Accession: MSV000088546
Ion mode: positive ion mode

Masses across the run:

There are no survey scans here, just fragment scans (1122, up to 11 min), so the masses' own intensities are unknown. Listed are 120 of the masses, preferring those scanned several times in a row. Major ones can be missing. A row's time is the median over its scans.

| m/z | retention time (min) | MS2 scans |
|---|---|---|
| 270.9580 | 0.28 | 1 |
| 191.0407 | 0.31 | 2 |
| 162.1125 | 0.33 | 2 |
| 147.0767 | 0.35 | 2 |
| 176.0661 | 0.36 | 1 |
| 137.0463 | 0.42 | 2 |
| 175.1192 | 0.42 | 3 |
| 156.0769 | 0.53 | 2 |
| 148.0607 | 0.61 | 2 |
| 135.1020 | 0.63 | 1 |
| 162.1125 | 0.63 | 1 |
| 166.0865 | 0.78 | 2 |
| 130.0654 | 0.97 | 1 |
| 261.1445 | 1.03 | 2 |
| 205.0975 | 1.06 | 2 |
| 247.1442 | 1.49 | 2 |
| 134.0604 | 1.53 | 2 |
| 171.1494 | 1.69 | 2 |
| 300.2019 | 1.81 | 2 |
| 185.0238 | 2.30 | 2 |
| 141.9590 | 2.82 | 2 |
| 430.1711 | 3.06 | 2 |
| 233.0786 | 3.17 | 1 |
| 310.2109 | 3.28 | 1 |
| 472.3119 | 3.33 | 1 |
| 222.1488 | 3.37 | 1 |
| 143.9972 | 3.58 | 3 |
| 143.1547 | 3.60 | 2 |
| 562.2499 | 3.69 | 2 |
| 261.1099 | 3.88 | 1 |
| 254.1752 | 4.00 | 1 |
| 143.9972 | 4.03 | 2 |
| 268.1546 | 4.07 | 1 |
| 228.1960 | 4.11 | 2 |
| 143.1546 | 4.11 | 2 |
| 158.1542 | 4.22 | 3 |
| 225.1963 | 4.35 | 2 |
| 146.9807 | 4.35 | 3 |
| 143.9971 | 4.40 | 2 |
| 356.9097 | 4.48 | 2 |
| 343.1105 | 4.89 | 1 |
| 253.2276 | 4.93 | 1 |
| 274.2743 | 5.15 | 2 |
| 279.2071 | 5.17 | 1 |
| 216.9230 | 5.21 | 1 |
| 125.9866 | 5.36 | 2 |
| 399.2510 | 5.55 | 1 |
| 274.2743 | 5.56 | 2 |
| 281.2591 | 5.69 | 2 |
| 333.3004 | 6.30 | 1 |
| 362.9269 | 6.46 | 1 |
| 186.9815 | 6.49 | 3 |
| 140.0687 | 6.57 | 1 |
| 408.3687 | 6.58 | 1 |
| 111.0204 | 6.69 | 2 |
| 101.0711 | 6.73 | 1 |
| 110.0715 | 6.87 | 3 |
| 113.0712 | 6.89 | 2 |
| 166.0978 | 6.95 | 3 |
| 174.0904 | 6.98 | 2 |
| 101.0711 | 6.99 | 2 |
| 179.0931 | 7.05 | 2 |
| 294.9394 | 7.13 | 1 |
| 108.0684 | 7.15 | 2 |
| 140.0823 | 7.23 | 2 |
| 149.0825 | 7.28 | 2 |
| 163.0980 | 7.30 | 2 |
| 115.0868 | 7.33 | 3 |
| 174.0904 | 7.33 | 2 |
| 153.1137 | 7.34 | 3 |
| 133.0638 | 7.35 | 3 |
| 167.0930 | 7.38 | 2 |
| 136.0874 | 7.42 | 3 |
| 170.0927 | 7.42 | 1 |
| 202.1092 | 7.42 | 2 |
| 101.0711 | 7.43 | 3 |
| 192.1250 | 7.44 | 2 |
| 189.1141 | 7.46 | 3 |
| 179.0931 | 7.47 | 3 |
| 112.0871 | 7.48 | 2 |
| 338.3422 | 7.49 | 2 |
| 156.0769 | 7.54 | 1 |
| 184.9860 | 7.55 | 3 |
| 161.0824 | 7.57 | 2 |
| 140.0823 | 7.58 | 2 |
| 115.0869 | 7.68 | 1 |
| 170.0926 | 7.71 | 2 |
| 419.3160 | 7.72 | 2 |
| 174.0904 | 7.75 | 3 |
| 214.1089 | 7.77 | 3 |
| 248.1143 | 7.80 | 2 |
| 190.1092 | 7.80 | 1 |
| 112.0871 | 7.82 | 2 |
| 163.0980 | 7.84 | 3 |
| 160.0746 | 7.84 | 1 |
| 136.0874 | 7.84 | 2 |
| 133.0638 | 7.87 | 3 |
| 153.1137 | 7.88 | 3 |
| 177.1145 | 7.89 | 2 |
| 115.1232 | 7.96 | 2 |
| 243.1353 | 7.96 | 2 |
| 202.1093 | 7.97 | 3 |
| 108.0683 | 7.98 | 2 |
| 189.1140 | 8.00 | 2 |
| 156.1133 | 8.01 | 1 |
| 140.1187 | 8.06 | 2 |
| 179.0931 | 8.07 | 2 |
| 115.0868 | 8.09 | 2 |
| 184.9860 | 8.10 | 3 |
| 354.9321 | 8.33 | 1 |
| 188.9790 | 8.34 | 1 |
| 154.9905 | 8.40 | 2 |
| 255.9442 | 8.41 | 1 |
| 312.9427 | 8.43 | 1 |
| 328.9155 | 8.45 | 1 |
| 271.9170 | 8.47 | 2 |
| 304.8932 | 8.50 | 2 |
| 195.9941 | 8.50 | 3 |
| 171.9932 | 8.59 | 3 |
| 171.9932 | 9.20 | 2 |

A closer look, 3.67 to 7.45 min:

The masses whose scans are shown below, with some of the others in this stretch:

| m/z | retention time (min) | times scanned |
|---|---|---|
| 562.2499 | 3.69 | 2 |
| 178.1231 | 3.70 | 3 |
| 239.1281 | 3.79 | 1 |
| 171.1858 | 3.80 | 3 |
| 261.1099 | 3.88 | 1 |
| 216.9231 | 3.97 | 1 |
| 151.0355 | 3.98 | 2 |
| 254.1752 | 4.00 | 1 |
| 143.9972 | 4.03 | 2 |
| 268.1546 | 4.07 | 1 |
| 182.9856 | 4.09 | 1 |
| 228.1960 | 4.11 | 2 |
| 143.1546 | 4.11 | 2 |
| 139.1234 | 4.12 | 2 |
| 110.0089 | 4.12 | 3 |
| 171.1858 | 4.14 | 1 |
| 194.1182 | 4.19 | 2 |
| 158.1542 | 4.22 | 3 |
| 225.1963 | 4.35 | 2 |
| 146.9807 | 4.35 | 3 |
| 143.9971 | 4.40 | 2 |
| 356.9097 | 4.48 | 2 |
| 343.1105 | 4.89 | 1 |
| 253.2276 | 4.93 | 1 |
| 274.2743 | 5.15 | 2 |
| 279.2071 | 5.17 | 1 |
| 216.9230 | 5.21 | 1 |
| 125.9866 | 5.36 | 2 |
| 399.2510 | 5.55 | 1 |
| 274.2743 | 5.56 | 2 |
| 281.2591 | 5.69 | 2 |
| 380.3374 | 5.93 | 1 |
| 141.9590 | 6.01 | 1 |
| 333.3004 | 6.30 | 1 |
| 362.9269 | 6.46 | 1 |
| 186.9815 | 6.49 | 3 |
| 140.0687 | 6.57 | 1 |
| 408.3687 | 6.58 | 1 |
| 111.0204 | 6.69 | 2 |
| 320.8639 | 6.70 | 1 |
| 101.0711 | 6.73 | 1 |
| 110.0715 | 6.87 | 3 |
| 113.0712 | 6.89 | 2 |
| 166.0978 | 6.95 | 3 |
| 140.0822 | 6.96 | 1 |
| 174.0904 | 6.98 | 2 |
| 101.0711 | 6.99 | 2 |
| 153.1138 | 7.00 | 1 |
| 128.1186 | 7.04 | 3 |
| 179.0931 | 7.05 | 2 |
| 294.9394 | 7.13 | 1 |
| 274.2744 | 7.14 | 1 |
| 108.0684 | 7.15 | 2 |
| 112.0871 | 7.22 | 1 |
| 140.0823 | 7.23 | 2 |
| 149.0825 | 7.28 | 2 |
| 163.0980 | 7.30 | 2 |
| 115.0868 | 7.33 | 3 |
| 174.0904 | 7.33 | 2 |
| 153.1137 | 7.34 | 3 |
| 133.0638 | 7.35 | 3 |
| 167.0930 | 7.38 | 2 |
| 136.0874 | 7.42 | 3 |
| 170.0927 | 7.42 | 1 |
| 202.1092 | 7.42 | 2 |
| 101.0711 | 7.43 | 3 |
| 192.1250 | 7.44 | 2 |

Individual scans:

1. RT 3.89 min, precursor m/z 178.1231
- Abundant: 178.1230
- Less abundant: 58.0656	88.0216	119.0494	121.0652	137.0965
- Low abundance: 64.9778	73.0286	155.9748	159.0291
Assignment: Composition C11H16NO+; not identified further. This scan alone may not settle the call.
Fragment ions:
- m/z 58.0656 C3H8N+
- m/z 119.0494 C8H7O+ loss of C3H9N
- m/z 121.0652 C8H9O+ loss of C3H7N
- m/z 137.0965 C9H13O+ loss of C2H3N
- m/z 178.1230 C11H16NO+ precursor

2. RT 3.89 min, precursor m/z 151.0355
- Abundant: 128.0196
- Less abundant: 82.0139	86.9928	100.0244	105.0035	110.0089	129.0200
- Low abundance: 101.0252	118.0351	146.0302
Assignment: Likely magnesium adduct ion: MgC5H7N2O2+.

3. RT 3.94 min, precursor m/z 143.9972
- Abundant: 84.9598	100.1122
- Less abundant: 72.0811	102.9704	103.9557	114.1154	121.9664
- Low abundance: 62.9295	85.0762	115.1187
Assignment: No confident formula. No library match.

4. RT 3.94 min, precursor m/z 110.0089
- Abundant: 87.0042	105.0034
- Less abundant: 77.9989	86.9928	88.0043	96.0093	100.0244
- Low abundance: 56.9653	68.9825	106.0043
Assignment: Likely magnesium adduct ion: MgC3H4NO2+.

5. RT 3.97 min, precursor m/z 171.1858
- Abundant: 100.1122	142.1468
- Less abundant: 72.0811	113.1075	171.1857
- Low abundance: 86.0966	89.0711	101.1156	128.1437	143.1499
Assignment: Ion C10H23N2+, likely [M+H]+ of C10H22N2; structure open.
Fragment ions:
- m/z 72.0811 C4H10N+ loss of C6H13N
- m/z 86.0966 C5H12N+ loss of C5H11N
- m/z 100.1122 C6H14N+ loss of C4H9N
- m/z 113.1075 C6H13N2+ loss of C4H10
- m/z 128.1437 C8H18N+ loss of C2H5N
- m/z 171.1857 C10H23N2+ precursor
Chance of each structure for C10H22N2 [M+H]+:
- 0.17 N,N,N',N'-tetraethylethene-1,2-diamine, CCN(C=CN(CC)CC)CC
- 0.83 not listed

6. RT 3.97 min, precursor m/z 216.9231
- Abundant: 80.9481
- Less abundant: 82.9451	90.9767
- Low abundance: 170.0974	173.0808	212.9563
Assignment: Likely salt cluster ion: C2O2ClF3Na3+.

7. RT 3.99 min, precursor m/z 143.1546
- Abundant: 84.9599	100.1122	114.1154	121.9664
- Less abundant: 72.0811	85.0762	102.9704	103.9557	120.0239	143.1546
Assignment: Ion C8H19N2+, likely [M+H]+ of C8H18N2; structure open.
Fragment ions:
- m/z 72.0811 C4H10N+ loss of C4H9N
- m/z 85.0762 C4H9N2+ loss of C4H10
- m/z 100.1122 C6H14N+ loss of C2H5N
- m/z 143.1546 C8H19N2+ precursor

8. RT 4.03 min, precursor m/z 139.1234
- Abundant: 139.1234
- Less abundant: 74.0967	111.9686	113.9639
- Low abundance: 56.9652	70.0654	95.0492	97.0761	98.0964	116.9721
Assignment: Ion formula probably C8H15N2+. This scan alone may not settle the call.

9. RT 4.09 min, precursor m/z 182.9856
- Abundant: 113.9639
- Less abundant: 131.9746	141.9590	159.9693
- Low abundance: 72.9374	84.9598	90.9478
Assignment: Reads as inorganic or metal-containing ion.

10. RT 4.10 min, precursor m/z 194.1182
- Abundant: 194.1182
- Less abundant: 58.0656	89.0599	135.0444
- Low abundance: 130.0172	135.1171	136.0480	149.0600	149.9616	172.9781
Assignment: Ion formula probably C11H16NO2+.
Fragment ions:
- m/z 58.0656 C3H8N+
- m/z 135.0444 C8H7O2+ loss of C3H9N
- m/z 135.1171 C10H15+ loss of CHNO2
- m/z 149.0600 C9H9O2+ loss of C2H7N
- m/z 194.1182 C11H16NO2+ precursor
Chance of each structure for C11H16NO2 [M]+:
- 0.47 (3-carboxyphenyl)methyl-trimethylazanium, C[N+](C)(C)Cc1cccc(C(=O)O)c1
- 0.05 (4-carboxyphenyl)methyl-trimethylazanium, C[N+](C)(C)Cc1ccc(C(=O)O)cc1
- 0.48 not listed

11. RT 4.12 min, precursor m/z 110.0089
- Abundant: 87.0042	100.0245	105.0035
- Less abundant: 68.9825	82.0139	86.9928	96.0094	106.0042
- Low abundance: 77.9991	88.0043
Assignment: Likely magnesium adduct ion: MgC3H4NO2+.

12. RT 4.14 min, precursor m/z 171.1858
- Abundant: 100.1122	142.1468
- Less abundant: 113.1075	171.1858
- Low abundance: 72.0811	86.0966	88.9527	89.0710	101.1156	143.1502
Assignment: Ion C10H23N2+, likely [M+H]+ of C10H22N2; structure open.
Fragment ions:
- m/z 72.0811 C4H10N+ loss of C6H13N
- m/z 86.0966 C5H12N+ loss of C5H11N
- m/z 100.1122 C6H14N+ loss of C4H9N
- m/z 113.1075 C6H13N2+ loss of C4H10
- m/z 171.1858 C10H23N2+ precursor
Chance of each structure for C10H22N2 [M+H]+:
- 0.17 N,N,N',N'-tetraethylethene-1,2-diamine, CCN(C=CN(CC)CC)CC
- 0.83 not listed

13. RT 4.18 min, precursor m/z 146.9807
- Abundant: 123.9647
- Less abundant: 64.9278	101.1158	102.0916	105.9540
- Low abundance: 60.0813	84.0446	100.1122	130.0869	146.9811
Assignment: Reads as inorganic or metal-containing ion.

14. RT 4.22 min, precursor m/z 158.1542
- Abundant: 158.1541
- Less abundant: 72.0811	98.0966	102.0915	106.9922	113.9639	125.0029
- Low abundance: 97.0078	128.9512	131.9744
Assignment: Composition C9H20NO+; not identified further.

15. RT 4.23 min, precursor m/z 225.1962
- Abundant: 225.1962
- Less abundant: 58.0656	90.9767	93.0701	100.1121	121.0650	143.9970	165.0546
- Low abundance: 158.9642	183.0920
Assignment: Ion formula probably C13H25N2O+. This scan alone may not settle the call.
Fragment ions:
- m/z 58.0656 C3H8N+
- m/z 93.0701 C7H9+
- m/z 100.1121 C6H14N+
- m/z 121.0650 C8H9O+
- m/z 225.1962 C13H25N2O+ precursor

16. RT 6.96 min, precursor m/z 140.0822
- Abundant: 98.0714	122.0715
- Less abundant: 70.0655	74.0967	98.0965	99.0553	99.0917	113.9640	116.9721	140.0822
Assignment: Ion C6H10N3O+, likely [M+H]+ of C6H9N3O; structure open.
Fragment ions:
- m/z 70.0655 C4H8N+ loss of C2H2N2O
- m/z 98.0714 C4H8N3+ loss of C2H2O
- m/z 99.0553 C4H7N2O+ loss of C2H3N
- m/z 122.0715 C6H8N3+ loss of H2O
- m/z 140.0822 C6H10N3O+ precursor

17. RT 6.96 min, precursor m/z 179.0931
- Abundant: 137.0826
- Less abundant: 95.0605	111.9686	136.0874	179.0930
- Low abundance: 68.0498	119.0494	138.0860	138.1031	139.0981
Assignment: Ion formula probably C8H11N4O+.
Fragment ions:
- m/z 68.0498 C4H6N+
- m/z 95.0605 C5H7N2+ loss of C3H4N2O
- m/z 136.0874 C7H10N3+ loss of HNCO
- m/z 137.0826 C6H9N4+ loss of C2H2O
- m/z 179.0930 C8H11N4O+ precursor

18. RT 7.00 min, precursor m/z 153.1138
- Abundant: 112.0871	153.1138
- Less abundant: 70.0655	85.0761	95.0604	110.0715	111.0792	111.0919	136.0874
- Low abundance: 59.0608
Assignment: Composition C7H13N4+; not identified further.
Fragment ions:
- m/z 59.0608 C2H7N2+ loss of C5H6N2
- m/z 70.0655 C4H8N+ loss of C3H5N3
- m/z 85.0761 C4H9N2+ loss of C3H4N2
- m/z 95.0604 C5H7N2+ loss of C2H6N2
- m/z 110.0715 C5H8N3+ loss of C2H5N
- m/z 111.0919 C6H11N2+ loss of CH2N2
- m/z 112.0871 C5H10N3+ loss of C2H3N
- m/z 136.0874 C7H10N3+ loss of NH3
- m/z 153.1138 C7H13N4+ precursor

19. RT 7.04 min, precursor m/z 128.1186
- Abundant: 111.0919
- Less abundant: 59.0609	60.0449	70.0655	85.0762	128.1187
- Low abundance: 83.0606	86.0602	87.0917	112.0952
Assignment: Composition C6H14N3+; not identified further.
Fragment ions:
- m/z 59.0609 C2H7N2+ loss of C4H7N
- m/z 70.0655 C4H8N+ loss of C2H6N2
- m/z 83.0606 C4H7N2+ loss of C2H7N
- m/z 85.0762 C4H9N2+ loss of C2H5N
- m/z 111.0919 C6H11N2+ loss of NH3
- m/z 128.1187 C6H14N3+ precursor
Chance of each structure for C6H13N3 [M+H]+:
- 0.10 2-(2-methyl-4,5-dihydroimidazol-1-yl)ethanamine, CC1=NCCN1CCN
- 0.90 not listed

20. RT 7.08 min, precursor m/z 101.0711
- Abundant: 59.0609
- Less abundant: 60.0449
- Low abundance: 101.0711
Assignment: Composition C4H9N2O+; not identified further.
Fragment ions:
- m/z 59.0609 C2H7N2+ loss of C2H2O
- m/z 60.0449 C2H6NO+ loss of C2H3N
- m/z 101.0711 C4H9N2O+ precursor

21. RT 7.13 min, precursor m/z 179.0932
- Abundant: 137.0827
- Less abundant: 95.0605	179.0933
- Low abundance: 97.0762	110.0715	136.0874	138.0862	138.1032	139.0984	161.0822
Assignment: Composition C8H11N4O+; not identified further.
Fragment ions:
- m/z 95.0605 C5H7N2+ loss of C3H4N2O
- m/z 97.0762 C5H9N2+ loss of C3H2N2O
- m/z 110.0715 C5H8N3+ loss of C3H3NO
- m/z 136.0874 C7H10N3+ loss of HNCO
- m/z 137.0827 C6H9N4+ loss of C2H2O
- m/z 161.0822 C8H9N4+ loss of H2O
- m/z 179.0933 C8H11N4O+ precursor

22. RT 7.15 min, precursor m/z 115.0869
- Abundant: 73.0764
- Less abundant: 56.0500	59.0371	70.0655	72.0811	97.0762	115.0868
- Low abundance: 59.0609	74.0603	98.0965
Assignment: Ion C5H11N2O+, likely [M+H]+ of C5H10N2O; structure open.
Fragment ions:
- m/z 56.0500 C3H6N+ loss of C2H5NO
- m/z 59.0609 C2H7N2+ loss of C3H4O
- m/z 70.0655 C4H8N+ loss of CH3NO
- m/z 72.0811 C4H10N+ loss of HNCO
- m/z 73.0764 C3H9N2+ loss of C2H2O
- m/z 74.0603 C3H8NO+ loss of C2H3N
- m/z 97.0762 C5H9N2+ loss of H2O
- m/z 115.0868 C5H11N2O+ precursor
Chance of each structure for C5H10N2O [M+H]+:
- 0.08 N'-prop-1-en-2-ylacetohydrazide, C=C(C)NNC(C)=O
- 0.06 N'-[(E)-prop-1-enyl]acetohydrazide, CC=CNNC(C)=O
- 0.86 not listed

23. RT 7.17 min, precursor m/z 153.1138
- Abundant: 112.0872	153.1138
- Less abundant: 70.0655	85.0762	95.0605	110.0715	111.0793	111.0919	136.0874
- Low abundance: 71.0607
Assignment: Composition C7H13N4+; not identified further.
Fragment ions:
- m/z 70.0655 C4H8N+ loss of C3H5N3
- m/z 71.0607 C3H7N2+ loss of C4H6N2
- m/z 85.0762 C4H9N2+ loss of C3H4N2
- m/z 95.0605 C5H7N2+ loss of C2H6N2
- m/z 110.0715 C5H8N3+ loss of C2H5N
- m/z 111.0919 C6H11N2+ loss of CH2N2
- m/z 112.0872 C5H10N3+ loss of C2H3N
- m/z 136.0874 C7H10N3+ loss of NH3
- m/z 153.1138 C7H13N4+ precursor

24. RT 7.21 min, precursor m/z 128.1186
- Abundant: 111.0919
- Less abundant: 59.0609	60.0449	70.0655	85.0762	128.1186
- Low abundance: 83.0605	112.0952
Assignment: Composition C6H14N3+; not identified further.
Fragment ions:
- m/z 59.0609 C2H7N2+ loss of C4H7N
- m/z 70.0655 C4H8N+ loss of C2H6N2
- m/z 83.0605 C4H7N2+ loss of C2H7N
- m/z 85.0762 C4H9N2+ loss of C2H5N
- m/z 111.0919 C6H11N2+ loss of NH3
- m/z 128.1186 C6H14N3+ precursor
Chance of each structure for C6H13N3 [M+H]+:
- 0.10 2-(2-methyl-4,5-dihydroimidazol-1-yl)ethanamine, CC1=NCCN1CCN
- 0.90 not listed

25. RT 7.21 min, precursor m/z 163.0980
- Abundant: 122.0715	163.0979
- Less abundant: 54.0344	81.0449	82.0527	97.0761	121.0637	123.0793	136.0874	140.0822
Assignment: Composition C8H11N4+; not identified further.
Fragment ions:
- m/z 54.0344 C3H4N+
- m/z 81.0449 C4H5N2+ loss of C4H6N2
- m/z 97.0761 C5H9N2+ loss of C3H2N2
- m/z 121.0637 C6H7N3+•
- m/z 122.0715 C6H8N3+ loss of C2H3N
- m/z 123.0793 C6H9N3+•
- m/z 136.0874 C7H10N3+ loss of HCN
- m/z 163.0979 C8H11N4+ precursor

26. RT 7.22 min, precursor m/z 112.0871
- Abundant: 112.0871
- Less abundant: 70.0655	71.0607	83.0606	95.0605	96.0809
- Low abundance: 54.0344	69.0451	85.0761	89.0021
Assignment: Composition C5H10N3+; not identified further.
Fragment ions:
- m/z 54.0344 C3H4N+ loss of C2H6N2
- m/z 69.0451 C3H5N2+ loss of C2H5N
- m/z 70.0655 C4H8N+ loss of CH2N2
- m/z 71.0607 C3H7N2+ loss of C2H3N
- m/z 83.0606 C4H7N2+ loss of CH3N
- m/z 85.0761 C4H9N2+ loss of HCN
- m/z 95.0605 C5H7N2+ loss of NH3
- m/z 112.0871 C5H10N3+ precursor

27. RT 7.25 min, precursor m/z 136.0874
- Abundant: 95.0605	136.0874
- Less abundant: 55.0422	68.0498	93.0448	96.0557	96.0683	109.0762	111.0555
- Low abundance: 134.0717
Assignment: Composition C7H10N3+; not identified further.
Fragment ions:
- m/z 68.0498 C4H6N+ loss of C3H4N2
- m/z 93.0448 C5H5N2+ loss of C2H5N
- m/z 95.0605 C5H7N2+ loss of C2H3N
- m/z 96.0557 C4H6N3+ loss of C3H4
- m/z 109.0762 C6H9N2+ loss of HCN
- m/z 136.0874 C7H10N3+ precursor

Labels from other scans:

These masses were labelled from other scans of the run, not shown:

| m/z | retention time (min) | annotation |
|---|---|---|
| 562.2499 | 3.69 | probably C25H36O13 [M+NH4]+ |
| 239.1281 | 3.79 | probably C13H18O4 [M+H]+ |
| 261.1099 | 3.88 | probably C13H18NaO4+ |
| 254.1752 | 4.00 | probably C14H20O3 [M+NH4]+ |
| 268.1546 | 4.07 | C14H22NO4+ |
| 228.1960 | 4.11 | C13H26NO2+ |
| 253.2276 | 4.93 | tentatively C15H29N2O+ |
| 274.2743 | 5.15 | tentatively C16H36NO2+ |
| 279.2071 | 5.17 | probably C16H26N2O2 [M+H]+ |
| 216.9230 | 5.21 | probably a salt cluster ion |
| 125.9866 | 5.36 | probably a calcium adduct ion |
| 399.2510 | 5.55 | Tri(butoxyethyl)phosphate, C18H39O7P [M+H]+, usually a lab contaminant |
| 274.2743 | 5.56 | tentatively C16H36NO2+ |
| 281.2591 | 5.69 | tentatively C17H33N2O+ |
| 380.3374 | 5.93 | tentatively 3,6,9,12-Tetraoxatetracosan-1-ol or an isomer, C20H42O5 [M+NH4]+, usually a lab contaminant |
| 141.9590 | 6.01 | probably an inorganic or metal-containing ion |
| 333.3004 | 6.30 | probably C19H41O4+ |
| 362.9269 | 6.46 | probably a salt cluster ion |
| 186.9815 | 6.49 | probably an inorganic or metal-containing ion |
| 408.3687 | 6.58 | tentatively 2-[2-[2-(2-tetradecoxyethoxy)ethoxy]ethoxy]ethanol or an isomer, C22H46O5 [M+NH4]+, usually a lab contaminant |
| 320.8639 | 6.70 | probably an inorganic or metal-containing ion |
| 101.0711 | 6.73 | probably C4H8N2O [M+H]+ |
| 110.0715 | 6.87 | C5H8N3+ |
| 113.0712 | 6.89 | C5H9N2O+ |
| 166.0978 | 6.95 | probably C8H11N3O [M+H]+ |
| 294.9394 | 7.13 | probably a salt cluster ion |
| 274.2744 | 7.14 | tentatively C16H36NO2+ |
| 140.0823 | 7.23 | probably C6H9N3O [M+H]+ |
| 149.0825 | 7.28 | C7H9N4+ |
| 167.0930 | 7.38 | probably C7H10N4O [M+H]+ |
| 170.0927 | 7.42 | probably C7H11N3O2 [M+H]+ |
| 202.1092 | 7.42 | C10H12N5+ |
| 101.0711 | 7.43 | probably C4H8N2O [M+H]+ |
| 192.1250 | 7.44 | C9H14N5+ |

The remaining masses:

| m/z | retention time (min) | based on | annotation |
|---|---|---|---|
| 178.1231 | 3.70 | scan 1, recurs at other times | probably C11H16NO+ (perhaps background, or a peak's tail) |
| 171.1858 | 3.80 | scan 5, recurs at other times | probably C10H22N2 [M+H]+ (perhaps background, or a peak's tail) |
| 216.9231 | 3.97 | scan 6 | probably a salt cluster ion |
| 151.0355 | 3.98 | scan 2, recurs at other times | probably a magnesium adduct ion (perhaps background, or a peak's tail) |
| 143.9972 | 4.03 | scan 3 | unknown |
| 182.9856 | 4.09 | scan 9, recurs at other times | probably an inorganic or metal-containing ion (perhaps background, or a peak's tail) |
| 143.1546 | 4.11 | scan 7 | probably C8H18N2 [M+H]+ |
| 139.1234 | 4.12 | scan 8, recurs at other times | tentatively C8H15N2+ (perhaps background, or a peak's tail) |
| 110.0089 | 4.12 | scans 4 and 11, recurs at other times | probably a magnesium adduct ion (perhaps background, or a peak's tail) |
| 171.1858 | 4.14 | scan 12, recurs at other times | probably C10H22N2 [M+H]+ (perhaps background, or a peak's tail) |
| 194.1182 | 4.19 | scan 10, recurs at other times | tentatively C11H16NO2+ (perhaps background, or a peak's tail) |
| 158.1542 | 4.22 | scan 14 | probably C9H20NO+ |
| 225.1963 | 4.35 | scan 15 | tentatively C13H25N2O+ |
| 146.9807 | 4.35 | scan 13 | probably an inorganic or metal-containing ion |
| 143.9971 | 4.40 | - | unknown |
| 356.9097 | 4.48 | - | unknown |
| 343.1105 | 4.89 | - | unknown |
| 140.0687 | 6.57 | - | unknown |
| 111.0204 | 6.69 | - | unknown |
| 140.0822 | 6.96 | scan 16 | probably C6H9N3O [M+H]+ |
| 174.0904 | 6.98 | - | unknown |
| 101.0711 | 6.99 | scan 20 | C4H9N2O+ |
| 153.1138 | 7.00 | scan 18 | C7H13N4+ |
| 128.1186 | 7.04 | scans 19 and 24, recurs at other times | C6H14N3+ (perhaps background, or a peak's tail) |
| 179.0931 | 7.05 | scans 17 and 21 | tentatively C8H11N4O+ |
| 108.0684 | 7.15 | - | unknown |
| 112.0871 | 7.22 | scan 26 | C5H10N3+ |
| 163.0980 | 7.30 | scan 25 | C8H11N4+ |
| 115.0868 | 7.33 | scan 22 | probably C5H10N2O [M+H]+ |
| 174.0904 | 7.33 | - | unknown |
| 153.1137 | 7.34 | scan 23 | C7H13N4+ |
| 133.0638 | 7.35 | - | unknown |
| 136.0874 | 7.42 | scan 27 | C7H10N3+ |